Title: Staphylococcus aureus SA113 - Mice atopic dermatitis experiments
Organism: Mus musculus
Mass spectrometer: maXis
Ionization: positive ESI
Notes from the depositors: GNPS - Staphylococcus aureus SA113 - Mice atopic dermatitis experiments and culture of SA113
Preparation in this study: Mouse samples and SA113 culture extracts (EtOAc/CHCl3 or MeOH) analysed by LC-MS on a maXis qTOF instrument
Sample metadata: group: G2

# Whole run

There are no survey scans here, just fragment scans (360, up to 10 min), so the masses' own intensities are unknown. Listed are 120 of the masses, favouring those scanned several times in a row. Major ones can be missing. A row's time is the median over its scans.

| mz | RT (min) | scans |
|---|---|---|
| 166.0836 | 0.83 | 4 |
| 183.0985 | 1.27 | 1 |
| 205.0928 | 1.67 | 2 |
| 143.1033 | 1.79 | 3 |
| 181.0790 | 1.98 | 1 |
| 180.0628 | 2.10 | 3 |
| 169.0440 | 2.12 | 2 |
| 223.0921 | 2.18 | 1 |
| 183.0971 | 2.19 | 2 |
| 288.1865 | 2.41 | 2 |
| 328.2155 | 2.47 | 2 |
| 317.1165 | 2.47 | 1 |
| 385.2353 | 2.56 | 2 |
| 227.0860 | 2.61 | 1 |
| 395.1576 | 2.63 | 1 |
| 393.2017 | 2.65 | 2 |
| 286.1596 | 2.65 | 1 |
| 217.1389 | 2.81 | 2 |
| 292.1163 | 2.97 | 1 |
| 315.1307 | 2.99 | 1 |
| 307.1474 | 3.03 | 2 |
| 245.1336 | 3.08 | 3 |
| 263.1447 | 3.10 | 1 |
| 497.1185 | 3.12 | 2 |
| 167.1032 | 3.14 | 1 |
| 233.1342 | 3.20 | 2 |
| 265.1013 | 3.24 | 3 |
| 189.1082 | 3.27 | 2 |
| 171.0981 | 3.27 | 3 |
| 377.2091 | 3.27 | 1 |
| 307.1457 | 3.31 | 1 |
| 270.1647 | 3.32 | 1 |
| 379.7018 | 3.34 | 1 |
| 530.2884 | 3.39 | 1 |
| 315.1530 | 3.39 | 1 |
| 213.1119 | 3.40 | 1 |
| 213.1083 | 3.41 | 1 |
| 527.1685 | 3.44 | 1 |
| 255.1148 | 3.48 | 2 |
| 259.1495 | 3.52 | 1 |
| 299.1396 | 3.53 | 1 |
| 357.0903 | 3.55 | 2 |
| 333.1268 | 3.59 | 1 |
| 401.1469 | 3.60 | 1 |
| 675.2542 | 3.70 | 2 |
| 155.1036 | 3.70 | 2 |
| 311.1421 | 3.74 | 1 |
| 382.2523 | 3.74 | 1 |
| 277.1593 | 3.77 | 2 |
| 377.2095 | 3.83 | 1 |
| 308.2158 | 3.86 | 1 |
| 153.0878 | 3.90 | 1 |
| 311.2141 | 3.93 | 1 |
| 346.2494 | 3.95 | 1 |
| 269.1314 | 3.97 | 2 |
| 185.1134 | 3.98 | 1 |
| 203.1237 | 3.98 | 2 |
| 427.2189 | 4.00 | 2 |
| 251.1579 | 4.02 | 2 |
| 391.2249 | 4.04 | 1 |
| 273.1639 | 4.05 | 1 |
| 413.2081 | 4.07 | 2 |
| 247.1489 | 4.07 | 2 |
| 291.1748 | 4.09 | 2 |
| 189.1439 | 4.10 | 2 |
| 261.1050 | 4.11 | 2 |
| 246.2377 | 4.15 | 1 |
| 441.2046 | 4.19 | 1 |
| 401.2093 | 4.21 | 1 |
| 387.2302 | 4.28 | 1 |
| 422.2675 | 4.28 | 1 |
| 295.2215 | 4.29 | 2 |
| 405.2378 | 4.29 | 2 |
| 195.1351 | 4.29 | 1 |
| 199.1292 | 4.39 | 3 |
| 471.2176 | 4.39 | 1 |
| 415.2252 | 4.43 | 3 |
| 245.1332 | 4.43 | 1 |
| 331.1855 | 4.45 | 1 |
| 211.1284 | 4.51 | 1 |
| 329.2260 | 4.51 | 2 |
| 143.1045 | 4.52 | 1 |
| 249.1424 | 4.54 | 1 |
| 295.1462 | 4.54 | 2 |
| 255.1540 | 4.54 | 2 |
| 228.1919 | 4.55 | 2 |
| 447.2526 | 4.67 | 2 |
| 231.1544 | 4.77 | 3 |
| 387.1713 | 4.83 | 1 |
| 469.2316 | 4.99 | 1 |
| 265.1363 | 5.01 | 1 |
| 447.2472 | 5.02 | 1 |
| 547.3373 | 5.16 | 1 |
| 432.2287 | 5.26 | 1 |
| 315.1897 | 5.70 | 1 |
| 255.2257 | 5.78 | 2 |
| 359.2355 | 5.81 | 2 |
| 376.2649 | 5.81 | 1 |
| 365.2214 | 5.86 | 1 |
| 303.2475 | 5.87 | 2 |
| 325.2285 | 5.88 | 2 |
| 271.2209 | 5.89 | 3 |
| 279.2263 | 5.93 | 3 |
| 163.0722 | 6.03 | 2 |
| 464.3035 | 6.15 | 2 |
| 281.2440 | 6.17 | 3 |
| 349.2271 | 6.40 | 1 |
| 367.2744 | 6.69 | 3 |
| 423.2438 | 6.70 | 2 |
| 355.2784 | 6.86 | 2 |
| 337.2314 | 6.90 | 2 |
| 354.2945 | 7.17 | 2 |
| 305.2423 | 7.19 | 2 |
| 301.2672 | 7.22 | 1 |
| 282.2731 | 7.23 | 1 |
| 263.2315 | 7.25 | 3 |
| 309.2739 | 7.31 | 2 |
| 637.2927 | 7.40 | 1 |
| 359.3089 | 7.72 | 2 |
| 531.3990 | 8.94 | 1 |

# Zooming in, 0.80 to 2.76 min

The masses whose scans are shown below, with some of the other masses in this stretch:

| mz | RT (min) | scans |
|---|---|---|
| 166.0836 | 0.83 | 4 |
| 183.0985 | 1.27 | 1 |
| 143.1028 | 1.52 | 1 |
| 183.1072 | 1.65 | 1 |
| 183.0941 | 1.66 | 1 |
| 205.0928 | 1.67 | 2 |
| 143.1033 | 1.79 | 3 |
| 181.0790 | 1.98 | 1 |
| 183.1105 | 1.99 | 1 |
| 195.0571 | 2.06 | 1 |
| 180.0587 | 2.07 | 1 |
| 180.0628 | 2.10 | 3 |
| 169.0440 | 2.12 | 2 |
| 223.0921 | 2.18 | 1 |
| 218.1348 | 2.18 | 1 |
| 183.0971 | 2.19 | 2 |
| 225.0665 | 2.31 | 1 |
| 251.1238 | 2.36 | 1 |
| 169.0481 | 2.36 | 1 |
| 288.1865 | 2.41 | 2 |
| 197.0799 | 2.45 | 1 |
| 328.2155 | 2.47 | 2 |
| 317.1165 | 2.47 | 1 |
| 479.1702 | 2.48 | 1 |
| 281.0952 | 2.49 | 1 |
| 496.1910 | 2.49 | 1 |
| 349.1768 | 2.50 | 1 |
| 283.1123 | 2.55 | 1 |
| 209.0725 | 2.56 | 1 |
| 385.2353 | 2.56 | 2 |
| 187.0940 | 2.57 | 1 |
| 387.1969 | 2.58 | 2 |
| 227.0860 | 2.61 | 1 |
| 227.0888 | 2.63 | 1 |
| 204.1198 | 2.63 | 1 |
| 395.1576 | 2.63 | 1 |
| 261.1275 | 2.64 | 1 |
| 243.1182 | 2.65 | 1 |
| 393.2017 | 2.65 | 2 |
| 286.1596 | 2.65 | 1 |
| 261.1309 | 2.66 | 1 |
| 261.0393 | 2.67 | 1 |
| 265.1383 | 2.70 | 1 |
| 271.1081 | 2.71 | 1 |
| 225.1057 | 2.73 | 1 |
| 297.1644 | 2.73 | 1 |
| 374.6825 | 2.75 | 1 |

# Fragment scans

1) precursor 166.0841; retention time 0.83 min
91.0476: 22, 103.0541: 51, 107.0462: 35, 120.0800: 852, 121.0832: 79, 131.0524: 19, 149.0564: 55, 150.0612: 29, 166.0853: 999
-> [M+H]+ of C9H11NO2, probably Phenylalanine, NC(Cc1ccccc1)C(=O)O. A better scan would help confirm this. Estimated probability 0.83.
Structure candidates for C9H11NO2 [M+H]+, most likely first:
Phenylalanine, NC(Cc1ccccc1)C(=O)O: 0.83
not listed: 0.17
Annotated peaks:
103.0541 C8H7+ (CH5NO2 lost)
120.0800 C8H10N+ phenylalanine immonium
166.0853 C9H12NO2+ (precursor)

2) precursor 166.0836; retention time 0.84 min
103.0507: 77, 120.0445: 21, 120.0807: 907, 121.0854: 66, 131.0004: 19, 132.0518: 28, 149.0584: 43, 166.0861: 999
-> Tentatively Phenylalanine, NC(Cc1ccccc1)C(=O)O (C9H11NO2, [M+H]+). Estimated probability 0.62. Class: Carboxylic acids and derivatives.
Structure candidates for C9H11NO2 [M+H]+, most likely first:
Phenylalanine, NC(Cc1ccccc1)C(=O)O: 0.62
not listed: 0.38
Annotated peaks:
120.0807 C8H10N+ (CH2O2 lost)
149.0584 C9H9O2+ (NH3 lost)
166.0861 C9H12NO2+ (precursor)

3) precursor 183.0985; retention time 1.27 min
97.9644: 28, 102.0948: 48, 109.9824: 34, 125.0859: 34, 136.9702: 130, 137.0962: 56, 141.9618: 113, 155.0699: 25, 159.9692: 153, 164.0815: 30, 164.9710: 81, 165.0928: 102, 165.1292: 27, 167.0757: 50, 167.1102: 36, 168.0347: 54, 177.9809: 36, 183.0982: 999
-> Neutral losses: C2H4 to 155.0699. Formula: undetermined. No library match.

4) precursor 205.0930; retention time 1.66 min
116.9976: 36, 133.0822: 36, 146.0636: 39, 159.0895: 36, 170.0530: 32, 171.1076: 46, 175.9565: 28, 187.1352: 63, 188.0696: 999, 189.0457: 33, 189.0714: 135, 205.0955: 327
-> Neutral losses: NH3 to 188.0696. Candidate ion formulas, none certain: C9H12F3N2+, score 0.30. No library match.

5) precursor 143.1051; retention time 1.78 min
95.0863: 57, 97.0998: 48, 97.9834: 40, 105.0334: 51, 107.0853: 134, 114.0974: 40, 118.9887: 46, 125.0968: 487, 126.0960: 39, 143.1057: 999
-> Likely formula C8H14O2 ([M+H]+, ion C8H15O2+). Estimated probability 0.86.
Structure candidates for C8H14O2 [M+H]+, most likely first:
CCCC1CCCC(=O)O1: 0.23
gamma-Octanolactone, CCCCC1CCC(=O)O1: 0.06
not listed: 0.71
Annotated peaks:
95.0863 C7H11+ (CH4O2 lost)
97.0998 C7H13+ (CH2O2 lost)
107.0853 C8H11+ (2 H2O lost)
125.0968 C8H13O+ (H2O lost)
143.1057 C8H15O2+ (precursor)

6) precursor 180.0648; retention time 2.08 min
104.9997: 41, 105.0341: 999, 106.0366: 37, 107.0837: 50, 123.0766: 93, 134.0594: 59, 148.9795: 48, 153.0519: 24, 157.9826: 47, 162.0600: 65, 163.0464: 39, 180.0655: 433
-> Ion formula C9H10NO3+; adduct and structure open. A better scan would help confirm this. Estimated probability 0.98.
Annotated peaks:
105.0341 C7H5O+ (C2H5NO2 lost)
134.0594 C8H8NO+ (CH2O2 lost)
180.0655 C9H10NO3+ (precursor)

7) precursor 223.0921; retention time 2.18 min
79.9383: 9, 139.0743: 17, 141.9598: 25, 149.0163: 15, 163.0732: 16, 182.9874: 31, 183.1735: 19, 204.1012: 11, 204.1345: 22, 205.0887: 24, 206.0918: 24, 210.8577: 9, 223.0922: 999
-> Best ion formula, uncertain: C10H16NaO4+. Another ion of the same compound would help confirm this.

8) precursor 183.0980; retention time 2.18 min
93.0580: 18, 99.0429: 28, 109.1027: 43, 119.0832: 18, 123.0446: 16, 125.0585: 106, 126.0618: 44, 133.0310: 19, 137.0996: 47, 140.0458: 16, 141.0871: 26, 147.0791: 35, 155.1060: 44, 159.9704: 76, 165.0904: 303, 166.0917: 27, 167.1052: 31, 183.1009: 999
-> Tentatively dacarbazine, CN(C)N=Nc1[nH]cnc1C(N)=O (C6H10N6O, [M+H]+). A better scan would help confirm this. Estimated probability 0.52.
Structure candidates for C6H10N6O [M+H]+, most likely first:
dacarbazine, CN(C)N=Nc1[nH]cnc1C(N)=O: 0.52
not listed: 0.48
Annotated peaks:
165.0904 C6H9N6+ (H2O lost)
183.1009 C6H11N6O+ (precursor)

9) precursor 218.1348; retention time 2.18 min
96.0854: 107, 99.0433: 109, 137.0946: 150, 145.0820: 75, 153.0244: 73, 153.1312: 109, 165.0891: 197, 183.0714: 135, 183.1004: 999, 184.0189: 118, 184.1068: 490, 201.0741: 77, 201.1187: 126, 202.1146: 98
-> Ion formula C10H20NO4+; adduct and structure open. A better scan would help confirm this.

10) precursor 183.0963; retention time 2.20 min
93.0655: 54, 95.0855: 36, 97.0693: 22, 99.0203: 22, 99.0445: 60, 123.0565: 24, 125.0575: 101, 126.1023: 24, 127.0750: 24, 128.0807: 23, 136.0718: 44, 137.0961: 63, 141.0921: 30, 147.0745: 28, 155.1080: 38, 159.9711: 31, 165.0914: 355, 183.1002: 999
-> Best ion formula, uncertain: C6H11N6O+. A better scan would help confirm this.

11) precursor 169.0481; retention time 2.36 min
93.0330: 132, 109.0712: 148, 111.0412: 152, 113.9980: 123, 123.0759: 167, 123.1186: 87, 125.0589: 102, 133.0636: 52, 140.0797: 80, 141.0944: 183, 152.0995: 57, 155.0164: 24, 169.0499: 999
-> Best ion formula, uncertain: C8H9O4+.

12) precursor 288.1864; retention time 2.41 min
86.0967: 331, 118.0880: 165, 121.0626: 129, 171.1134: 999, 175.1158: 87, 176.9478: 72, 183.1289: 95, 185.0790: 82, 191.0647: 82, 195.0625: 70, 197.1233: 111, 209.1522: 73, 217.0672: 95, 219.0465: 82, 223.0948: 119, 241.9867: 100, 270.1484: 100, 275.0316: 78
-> Likely formula C13H25N3O4 ([M+H]+, ion C13H26N3O4+). A better scan would help confirm this. Estimated probability 0.87.
Annotated peaks:
86.0967 C5H12N+
118.0880 C5H12NO2+
121.0626 C3H9N2O3+
171.1134 C8H15N2O2+

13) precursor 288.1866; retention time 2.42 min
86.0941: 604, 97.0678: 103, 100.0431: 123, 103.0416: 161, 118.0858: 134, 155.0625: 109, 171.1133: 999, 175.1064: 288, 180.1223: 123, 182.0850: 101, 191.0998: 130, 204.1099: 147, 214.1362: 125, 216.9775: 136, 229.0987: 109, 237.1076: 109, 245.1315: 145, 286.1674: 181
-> Best ion formula, uncertain: C13H26N3O4+. A better scan would help confirm this.

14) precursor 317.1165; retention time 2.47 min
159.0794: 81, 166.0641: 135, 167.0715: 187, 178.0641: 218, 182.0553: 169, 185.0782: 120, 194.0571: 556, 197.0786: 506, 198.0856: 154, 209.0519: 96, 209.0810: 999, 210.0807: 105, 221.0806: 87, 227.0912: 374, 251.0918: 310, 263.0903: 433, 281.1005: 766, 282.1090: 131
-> Neutral losses: 2 H2O to 281.1005, C5H8O4 to 185.0782. Formula: undetermined. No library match.

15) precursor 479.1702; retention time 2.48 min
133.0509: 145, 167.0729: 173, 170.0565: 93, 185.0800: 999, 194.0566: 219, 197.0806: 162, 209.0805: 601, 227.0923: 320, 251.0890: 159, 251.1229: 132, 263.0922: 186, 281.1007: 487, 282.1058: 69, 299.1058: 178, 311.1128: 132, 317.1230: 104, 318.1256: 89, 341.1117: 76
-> [M+H]+ of C20H30O13; probably Kelampayoside A, COc1cc(OC2OC(COC3OCC(O)(CO)C3O)C(O)C(O)C2O)cc(OC)c1OC or a near isomer. Estimated probability 0.86. Class: Organooxygen compounds.
Structure candidates for C20H30O13 [M+H]+, most likely first:
Kelampayoside A, COc1cc(OC2OC(COC3OCC(O)(CO)C3O)C(O)C(O)C2O)cc(OC)c1OC: 0.24
COc1cc(OC2OC(COC3OCC(O)C(O)C3O)C(O)C(O)C2O)cc(OC)c1OC: 0.03
not listed: 0.73
Annotated peaks:
133.0509 C5H9O4+
185.0800 C9H13O4+
197.0806 C10H13O4+
209.0805 C11H13O4+
227.0923 C11H15O5+
263.0922 C14H15O5+
281.1007 C14H17O6+
311.1128 C15H19O7+
317.1230 C14H21O8+
341.1117 C12H21O11+

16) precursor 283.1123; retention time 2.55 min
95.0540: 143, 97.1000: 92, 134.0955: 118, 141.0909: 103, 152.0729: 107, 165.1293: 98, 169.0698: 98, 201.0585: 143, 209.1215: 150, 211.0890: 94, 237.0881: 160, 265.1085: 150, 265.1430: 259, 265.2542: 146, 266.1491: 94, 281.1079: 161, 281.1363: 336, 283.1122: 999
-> Fragments with one fitting formula: 165.1293 C11H17O+, 97.1000 C7H13+. Formula: undetermined. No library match.

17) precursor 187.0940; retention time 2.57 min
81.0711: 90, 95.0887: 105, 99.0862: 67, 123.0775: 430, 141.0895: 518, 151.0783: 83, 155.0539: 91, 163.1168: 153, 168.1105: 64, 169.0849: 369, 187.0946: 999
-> Neutral losses: H2O to 169.0849, CH2O2 to 141.0895. Formula: undetermined. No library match.

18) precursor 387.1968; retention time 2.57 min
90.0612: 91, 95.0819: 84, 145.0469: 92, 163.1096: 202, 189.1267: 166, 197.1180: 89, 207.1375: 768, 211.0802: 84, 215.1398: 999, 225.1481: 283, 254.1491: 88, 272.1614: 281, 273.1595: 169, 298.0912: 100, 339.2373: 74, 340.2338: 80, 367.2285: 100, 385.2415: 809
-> Best ion formula, uncertain: C18H28N4NaO4+. Another ion of the same compound would help confirm this. Estimated probability 0.86.
Annotated peaks:
145.0469 C4H10NaO4+
197.1180 C11H17O3+
211.0802 C6H12N4NaO3+

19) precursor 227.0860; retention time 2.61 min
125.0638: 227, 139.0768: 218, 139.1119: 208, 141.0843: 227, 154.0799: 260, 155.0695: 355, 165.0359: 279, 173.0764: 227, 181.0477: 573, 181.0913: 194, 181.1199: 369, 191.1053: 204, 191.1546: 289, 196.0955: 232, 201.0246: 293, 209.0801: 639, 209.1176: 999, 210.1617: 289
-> Neutral losses: C2H6O to 181.0477. Formula: undetermined. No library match.

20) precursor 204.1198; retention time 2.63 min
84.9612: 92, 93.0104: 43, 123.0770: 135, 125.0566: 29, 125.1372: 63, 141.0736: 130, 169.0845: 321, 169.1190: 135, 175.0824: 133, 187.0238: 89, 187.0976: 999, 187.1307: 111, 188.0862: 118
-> Ion formula C9H18NO4+; adduct and structure open. A better scan would help confirm this.

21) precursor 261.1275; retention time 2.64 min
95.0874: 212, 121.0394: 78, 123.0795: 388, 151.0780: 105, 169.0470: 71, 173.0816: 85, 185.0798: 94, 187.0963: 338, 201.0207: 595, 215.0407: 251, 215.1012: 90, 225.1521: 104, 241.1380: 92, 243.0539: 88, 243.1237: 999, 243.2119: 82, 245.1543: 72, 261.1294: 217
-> Neutral losses: HCl to 225.1521. Fragments with one fitting formula: 95.0874 C7H11+. Formula: undetermined. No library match.

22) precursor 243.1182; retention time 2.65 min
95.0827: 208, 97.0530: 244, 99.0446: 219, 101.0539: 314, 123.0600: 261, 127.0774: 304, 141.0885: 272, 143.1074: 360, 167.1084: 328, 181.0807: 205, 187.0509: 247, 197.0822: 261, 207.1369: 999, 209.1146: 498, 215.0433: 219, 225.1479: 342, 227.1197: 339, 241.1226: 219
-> Formula: undetermined. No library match.

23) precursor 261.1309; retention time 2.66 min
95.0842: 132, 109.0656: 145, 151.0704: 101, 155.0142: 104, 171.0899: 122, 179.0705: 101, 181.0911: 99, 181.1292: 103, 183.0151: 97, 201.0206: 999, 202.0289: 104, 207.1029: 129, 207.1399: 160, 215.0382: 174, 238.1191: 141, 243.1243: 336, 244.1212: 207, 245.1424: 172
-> Neutral losses: H2O to 243.1243, 3 H2O to 207.1029. Formula: undetermined. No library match.

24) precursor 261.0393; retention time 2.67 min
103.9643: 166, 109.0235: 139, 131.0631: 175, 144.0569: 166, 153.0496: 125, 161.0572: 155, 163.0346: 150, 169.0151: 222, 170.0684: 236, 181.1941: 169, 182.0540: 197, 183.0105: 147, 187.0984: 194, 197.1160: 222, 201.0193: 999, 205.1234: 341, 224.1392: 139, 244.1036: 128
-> Neutral losses: C2H4O2 to 201.0193. Formula: undetermined. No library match.

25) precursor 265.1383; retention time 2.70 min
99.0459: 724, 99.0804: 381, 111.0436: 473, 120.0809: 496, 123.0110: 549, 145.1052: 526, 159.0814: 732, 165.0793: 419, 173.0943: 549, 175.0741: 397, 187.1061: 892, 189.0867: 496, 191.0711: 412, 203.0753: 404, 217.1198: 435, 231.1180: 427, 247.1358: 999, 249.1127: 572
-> Formula: undetermined. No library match.

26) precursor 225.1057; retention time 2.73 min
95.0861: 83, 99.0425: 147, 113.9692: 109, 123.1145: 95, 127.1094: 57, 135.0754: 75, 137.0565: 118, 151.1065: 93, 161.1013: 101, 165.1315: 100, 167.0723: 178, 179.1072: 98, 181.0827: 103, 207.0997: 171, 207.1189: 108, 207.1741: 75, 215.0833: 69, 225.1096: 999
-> Neutral losses: C2H2O3 to 151.1065. Fragments with one fitting formula: 151.1065 C5H15N2O3+, 95.0861 C7H11+. Formula: undetermined. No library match.

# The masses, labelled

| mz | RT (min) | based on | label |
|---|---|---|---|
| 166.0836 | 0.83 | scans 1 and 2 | likely Phenylalanine, C9H11NO2 [M+H]+ |
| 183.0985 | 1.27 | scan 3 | unknown |
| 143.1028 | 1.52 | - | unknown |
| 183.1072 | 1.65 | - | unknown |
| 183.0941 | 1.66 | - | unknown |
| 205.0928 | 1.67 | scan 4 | unknown |
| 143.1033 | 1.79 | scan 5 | probably C8H14O2 [M+H]+ |
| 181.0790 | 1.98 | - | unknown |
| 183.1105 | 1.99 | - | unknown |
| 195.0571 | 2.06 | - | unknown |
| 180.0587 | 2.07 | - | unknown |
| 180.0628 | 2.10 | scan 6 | probably C9H10NO3+ |
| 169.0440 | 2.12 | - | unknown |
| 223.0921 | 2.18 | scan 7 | tentatively C10H16NaO4+ |
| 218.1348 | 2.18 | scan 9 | probably C10H20NO4+ |
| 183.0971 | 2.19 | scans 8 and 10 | tentatively dacarbazine, C6H10N6O [M+H]+ |
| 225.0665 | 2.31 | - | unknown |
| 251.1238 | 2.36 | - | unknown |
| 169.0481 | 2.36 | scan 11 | tentatively C8H9O4+ |
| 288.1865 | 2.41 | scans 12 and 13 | probably C13H25N3O4 [M+H]+ |
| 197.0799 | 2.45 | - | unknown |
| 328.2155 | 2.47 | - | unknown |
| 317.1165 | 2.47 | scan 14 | unknown |
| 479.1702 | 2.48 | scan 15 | likely Kelampayoside A or an isomer, C20H30O13 [M+H]+ |
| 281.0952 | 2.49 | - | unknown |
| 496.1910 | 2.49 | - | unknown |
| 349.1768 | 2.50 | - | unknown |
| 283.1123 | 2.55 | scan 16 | unknown |
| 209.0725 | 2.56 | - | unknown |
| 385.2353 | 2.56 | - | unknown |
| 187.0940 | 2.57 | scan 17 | unknown |
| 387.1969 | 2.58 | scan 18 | tentatively C18H28N4NaO4+ |
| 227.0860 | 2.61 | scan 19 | unknown |
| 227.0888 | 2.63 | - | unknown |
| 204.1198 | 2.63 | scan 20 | probably C9H18NO4+ |
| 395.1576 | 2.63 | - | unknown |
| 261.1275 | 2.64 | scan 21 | unknown |
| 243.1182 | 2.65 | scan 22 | unknown |
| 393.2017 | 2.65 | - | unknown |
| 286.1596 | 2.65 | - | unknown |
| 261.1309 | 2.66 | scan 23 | unknown |
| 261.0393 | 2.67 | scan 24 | unknown |
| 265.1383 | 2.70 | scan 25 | unknown |
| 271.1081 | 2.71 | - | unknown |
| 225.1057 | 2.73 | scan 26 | unknown |
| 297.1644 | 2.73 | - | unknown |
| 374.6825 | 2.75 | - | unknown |